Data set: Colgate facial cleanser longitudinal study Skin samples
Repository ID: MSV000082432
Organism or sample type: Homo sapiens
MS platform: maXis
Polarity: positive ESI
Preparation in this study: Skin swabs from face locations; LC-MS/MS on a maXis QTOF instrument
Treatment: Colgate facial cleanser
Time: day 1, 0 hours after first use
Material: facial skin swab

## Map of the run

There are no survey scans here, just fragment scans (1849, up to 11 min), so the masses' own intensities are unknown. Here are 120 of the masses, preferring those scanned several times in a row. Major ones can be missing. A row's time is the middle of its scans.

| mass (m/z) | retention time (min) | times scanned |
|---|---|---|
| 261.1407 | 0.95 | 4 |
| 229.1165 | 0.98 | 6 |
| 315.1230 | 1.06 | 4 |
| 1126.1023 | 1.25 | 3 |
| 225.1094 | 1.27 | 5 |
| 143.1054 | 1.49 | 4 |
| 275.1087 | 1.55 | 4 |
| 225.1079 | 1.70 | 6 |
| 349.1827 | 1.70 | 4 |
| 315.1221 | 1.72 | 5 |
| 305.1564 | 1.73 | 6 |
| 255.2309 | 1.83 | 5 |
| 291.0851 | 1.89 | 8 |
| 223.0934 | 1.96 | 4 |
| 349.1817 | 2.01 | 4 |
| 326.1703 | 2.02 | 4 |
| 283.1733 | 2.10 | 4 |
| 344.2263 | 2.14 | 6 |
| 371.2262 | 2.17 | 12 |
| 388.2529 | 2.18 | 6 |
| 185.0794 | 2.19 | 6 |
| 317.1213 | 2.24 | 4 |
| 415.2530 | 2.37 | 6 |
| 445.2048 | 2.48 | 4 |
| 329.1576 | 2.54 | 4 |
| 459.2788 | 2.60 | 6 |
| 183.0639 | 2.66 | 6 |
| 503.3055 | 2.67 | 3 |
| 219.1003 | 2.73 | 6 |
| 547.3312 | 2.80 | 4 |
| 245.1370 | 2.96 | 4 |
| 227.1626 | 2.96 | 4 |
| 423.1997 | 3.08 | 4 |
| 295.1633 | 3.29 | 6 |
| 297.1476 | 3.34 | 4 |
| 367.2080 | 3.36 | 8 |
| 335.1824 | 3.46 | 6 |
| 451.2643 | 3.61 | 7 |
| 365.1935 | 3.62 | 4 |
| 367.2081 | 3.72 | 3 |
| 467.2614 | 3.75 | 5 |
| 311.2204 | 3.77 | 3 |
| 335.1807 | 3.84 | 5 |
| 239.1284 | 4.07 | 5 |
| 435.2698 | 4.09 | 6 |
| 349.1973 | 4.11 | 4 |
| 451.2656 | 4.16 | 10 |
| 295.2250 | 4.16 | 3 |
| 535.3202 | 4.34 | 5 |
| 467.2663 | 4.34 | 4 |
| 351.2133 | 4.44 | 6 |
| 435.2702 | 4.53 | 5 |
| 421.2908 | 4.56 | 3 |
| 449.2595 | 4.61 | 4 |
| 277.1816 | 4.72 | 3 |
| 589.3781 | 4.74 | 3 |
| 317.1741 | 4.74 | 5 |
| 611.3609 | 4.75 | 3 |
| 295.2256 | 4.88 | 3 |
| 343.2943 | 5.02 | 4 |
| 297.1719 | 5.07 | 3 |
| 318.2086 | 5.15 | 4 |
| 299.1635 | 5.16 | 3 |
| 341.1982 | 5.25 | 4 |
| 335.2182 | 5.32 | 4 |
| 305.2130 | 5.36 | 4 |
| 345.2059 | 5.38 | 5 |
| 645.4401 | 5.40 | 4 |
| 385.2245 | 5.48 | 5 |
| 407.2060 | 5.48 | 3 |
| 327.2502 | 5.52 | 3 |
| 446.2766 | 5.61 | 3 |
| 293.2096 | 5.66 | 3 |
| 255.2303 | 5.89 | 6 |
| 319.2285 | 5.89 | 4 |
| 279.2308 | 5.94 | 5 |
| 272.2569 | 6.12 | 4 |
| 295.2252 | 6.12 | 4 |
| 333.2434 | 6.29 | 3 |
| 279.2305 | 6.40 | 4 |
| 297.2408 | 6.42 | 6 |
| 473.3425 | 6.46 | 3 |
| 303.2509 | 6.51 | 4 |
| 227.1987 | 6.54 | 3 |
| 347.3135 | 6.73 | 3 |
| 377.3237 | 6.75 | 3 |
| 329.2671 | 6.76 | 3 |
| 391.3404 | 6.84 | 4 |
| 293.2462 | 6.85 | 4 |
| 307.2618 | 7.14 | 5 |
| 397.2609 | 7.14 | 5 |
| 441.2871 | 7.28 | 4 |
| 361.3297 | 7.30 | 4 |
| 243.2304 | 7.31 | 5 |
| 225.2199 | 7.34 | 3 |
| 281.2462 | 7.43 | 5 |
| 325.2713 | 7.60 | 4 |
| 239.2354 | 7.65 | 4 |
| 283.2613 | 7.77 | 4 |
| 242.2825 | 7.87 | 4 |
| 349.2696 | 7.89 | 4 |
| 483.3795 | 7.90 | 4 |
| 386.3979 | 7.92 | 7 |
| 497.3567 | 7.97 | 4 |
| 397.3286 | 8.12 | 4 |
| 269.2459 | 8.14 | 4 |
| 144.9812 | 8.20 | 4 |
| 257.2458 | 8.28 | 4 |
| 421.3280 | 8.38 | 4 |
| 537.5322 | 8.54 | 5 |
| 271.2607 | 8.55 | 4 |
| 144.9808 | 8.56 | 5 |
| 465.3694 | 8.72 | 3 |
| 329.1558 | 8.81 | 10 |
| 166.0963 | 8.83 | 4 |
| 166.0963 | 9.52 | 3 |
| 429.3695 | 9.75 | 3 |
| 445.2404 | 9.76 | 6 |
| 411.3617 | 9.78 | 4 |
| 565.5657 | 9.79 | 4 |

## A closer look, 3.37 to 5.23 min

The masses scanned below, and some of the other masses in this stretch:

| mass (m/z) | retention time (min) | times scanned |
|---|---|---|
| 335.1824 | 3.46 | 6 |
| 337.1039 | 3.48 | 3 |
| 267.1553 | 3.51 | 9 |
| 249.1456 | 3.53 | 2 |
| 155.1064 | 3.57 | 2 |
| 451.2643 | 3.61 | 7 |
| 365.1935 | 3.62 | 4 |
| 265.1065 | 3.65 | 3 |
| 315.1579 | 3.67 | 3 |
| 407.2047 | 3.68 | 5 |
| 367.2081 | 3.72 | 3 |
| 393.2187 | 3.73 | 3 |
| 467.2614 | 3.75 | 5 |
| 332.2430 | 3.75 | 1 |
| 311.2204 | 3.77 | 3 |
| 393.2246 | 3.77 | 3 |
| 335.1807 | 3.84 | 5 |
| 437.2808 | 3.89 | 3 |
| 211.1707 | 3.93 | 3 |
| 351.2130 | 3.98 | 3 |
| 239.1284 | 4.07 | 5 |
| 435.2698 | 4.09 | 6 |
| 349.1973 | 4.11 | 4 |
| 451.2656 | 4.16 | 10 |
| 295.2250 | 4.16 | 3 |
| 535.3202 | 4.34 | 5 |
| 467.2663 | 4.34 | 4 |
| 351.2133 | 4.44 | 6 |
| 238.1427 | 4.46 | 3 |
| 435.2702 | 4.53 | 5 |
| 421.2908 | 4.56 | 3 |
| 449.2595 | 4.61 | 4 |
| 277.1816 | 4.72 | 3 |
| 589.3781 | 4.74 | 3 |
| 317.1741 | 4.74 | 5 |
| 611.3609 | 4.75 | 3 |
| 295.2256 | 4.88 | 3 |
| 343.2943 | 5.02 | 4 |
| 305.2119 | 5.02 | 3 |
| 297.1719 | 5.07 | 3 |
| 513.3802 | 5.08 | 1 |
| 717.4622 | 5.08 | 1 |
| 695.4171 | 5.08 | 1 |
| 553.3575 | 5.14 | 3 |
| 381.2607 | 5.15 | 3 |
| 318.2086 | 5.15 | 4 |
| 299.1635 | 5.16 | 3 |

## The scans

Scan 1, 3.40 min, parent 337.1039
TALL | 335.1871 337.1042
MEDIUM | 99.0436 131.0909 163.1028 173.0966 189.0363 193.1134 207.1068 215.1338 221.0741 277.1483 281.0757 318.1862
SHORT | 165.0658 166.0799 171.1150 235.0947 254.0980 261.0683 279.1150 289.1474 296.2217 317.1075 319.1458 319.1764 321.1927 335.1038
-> Ion formula probably C18H18NaO5+. Another ion of the same compound would help confirm this.

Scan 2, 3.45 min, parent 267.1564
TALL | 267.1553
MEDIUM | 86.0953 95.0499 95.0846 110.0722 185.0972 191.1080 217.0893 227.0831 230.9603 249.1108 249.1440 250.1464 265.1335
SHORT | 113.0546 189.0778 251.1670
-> Low-mass fragments fit 86.0953 C5H12N+. Possible markers: 86.0953 (leucine or isoleucine immonium). No confident formula. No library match.

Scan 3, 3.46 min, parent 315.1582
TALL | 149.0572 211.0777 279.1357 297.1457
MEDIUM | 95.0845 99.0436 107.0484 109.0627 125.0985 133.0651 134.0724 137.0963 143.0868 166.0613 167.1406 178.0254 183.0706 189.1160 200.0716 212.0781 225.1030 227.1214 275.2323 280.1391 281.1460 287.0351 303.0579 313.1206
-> Ion C19H23O4+, likely [M+H]+ of C19H22O4; structure open. (p = 0.83).
Peaks: 95.0845: C7H11+ | 99.0436: C5H7O2+ | 107.0484: C7H7O+ | 133.0651: C9H9O+ | 137.0963: C9H13O+ | 279.1357: C19H19O2+ loss of 2 H2O | 297.1457: C19H21O3+ loss of H2O

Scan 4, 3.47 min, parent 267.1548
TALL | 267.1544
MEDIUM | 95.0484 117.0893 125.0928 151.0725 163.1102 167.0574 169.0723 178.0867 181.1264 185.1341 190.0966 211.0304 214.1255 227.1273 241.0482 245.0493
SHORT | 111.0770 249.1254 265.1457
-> Ion formula probably C13H24NaO4+. A better scan would help confirm this.

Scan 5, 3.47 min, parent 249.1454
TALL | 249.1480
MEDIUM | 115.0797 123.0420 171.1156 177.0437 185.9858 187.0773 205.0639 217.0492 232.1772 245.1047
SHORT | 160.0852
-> Ion formula C13H22NaO3+; adduct and structure open. A better scan would help confirm this.

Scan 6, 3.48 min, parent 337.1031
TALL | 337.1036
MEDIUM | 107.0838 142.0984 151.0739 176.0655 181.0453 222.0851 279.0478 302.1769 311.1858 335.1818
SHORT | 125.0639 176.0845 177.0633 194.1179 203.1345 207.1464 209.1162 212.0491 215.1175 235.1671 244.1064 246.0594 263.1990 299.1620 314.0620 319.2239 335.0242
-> Ion formula C18H18NaO5+; adduct and structure open. Another ion of the same compound would help confirm this.

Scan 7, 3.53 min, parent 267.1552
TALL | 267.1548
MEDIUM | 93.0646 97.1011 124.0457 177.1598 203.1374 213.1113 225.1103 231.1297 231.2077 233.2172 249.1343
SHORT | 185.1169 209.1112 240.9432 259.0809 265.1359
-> Ion formula probably C13H24NaO4+. A better scan would help confirm this.

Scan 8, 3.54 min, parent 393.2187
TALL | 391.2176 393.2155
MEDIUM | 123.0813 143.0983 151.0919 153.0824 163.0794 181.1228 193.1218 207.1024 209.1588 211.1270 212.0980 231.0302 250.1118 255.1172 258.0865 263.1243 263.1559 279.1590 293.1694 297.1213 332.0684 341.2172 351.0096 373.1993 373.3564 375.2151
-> Low-mass fragments fit 123.0813 C8H11O+. No confident formula. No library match.

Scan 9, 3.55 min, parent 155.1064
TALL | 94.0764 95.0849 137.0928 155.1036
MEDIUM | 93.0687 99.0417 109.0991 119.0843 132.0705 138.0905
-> Mass differences fit 2 H2O to 119.0843, C2H4O2 to 95.0849. No confident formula. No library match.

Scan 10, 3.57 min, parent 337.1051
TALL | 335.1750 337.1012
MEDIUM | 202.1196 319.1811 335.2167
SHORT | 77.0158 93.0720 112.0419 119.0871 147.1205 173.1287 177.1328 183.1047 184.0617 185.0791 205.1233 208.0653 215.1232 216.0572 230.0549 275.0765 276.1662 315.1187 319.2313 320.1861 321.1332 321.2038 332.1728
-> Ion formula probably C18H18NaO5+. Another ion of the same compound would help confirm this.

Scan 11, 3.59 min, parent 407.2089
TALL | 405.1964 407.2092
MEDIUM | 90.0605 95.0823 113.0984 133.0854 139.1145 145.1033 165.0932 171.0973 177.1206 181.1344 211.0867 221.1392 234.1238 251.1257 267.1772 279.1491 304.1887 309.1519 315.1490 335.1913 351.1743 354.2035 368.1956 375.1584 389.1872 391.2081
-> Ion formula probably C22H31O7+. A better scan would help confirm this.

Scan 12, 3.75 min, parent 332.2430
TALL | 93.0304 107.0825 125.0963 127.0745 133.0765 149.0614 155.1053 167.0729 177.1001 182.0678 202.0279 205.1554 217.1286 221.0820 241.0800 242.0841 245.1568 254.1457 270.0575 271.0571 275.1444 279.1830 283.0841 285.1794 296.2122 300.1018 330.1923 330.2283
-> Ion formula probably C17H34NO5+. Much of the strong signal is not assigned to this ion.

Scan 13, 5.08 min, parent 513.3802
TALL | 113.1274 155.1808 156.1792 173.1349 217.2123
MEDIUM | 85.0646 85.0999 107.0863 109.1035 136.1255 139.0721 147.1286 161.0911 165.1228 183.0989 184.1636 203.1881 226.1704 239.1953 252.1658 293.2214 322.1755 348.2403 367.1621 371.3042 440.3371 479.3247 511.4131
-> Low-mass fragments fit 161.0911 C6H13N2O3+, 107.0863 C8H11+, 85.0999 C6H13+. No confident formula. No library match.

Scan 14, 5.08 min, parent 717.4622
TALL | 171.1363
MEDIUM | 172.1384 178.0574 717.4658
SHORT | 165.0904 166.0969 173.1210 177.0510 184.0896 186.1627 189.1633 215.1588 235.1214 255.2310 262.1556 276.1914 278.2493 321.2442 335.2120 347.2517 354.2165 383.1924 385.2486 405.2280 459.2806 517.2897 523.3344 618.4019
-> Ion formula probably C34H69O15+. (p = 0.60).
Chance of each structure for C34H68O15 [M+H]+: 14% CCCCC(CC)C(=O)OCCOCCOCCOCCOCCOCCOCCOCCOCCOCCOCCOCCOCCO | 9% CCCCCCCC(=O)OCCOCCOCCOCCOCCOCCOCCOCCOCCOCCOCCOCCOCCO | 77% something else
Peaks: 171.1363: C10H19O2+ | 189.1633: C14H21+ | 717.4658: C34H69O15+ precursor

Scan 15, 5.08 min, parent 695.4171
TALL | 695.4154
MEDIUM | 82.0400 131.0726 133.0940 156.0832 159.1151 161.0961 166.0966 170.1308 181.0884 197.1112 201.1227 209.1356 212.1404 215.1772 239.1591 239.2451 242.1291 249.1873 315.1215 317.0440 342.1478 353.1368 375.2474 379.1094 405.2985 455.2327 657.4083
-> Ion formula C32H64NaO14+; adduct and structure open. Another ion of the same compound would help confirm this.

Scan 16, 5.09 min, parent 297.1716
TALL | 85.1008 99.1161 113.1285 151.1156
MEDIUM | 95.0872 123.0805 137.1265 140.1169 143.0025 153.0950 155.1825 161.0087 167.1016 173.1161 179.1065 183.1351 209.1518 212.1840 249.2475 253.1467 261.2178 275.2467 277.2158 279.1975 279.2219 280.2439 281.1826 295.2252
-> Mass differences fit C6H10O4 to 151.1156. Low-mass fragments fit 99.1161 C7H15+, 85.1008 C6H13+. No confident formula. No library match.

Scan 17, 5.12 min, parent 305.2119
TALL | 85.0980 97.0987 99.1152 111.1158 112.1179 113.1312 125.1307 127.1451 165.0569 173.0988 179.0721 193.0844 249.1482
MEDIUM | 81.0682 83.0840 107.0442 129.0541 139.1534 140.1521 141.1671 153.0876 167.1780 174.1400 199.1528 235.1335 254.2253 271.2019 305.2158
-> Ion formula probably C19H29O3+. A better scan would help confirm this. Much of the strong signal is not assigned to this ion.

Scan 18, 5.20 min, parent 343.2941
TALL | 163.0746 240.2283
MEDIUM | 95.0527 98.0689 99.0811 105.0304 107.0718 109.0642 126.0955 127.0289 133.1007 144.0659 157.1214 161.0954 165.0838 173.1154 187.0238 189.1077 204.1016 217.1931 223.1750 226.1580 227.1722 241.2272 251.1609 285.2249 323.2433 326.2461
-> Ion formula probably C19H39N2O3+. Much of the strong signal is not assigned to this ion.

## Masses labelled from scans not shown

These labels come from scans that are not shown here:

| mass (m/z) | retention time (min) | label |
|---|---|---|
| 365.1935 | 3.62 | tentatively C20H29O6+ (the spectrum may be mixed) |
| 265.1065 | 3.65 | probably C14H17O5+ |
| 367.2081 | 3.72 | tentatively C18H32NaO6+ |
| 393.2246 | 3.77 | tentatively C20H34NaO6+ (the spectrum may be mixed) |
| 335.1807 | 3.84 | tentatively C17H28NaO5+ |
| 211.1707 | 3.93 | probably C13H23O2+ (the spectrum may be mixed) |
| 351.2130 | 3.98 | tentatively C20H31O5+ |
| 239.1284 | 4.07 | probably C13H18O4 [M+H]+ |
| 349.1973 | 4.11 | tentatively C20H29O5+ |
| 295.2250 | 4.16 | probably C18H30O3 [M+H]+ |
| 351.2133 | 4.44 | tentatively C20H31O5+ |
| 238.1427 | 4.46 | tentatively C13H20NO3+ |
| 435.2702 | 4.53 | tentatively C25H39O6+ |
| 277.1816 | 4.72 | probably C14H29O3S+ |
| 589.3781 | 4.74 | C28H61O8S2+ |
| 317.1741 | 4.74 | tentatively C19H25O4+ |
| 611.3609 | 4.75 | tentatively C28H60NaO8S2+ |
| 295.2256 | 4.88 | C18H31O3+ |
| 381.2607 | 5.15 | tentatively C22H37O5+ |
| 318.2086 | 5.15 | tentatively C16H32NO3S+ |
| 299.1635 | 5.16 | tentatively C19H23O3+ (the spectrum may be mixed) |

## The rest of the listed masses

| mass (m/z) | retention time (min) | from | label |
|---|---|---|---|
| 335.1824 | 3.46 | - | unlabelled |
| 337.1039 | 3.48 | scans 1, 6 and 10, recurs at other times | tentatively C18H18NaO5+ (perhaps background, or a peak's tail) |
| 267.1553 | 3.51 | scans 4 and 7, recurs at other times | tentatively C13H24NaO4+ (perhaps background, or a peak's tail) |
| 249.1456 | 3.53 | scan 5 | probably C13H22NaO3+ |
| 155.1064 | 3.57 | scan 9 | unlabelled |
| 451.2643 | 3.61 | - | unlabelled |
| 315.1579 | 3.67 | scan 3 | probably C19H22O4 [M+H]+ |
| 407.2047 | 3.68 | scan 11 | tentatively C22H31O7+ |
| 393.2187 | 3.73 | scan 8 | unlabelled |
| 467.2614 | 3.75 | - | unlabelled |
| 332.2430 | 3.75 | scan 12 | tentatively C17H34NO5+ (the spectrum may be mixed) |
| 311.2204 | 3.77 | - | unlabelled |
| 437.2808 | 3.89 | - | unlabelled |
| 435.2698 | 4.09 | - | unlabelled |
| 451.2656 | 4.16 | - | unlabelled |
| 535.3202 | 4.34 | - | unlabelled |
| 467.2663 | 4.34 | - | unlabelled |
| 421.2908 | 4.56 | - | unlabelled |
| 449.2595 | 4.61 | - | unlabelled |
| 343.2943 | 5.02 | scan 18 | tentatively C19H39N2O3+ (the spectrum may be mixed) |
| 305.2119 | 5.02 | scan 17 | tentatively C19H29O3+ (the spectrum may be mixed) |
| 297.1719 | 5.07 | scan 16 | unlabelled |
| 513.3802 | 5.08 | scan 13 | unlabelled |
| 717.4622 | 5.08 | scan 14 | tentatively C34H69O15+ |
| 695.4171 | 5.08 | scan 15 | probably C32H64NaO14+ |
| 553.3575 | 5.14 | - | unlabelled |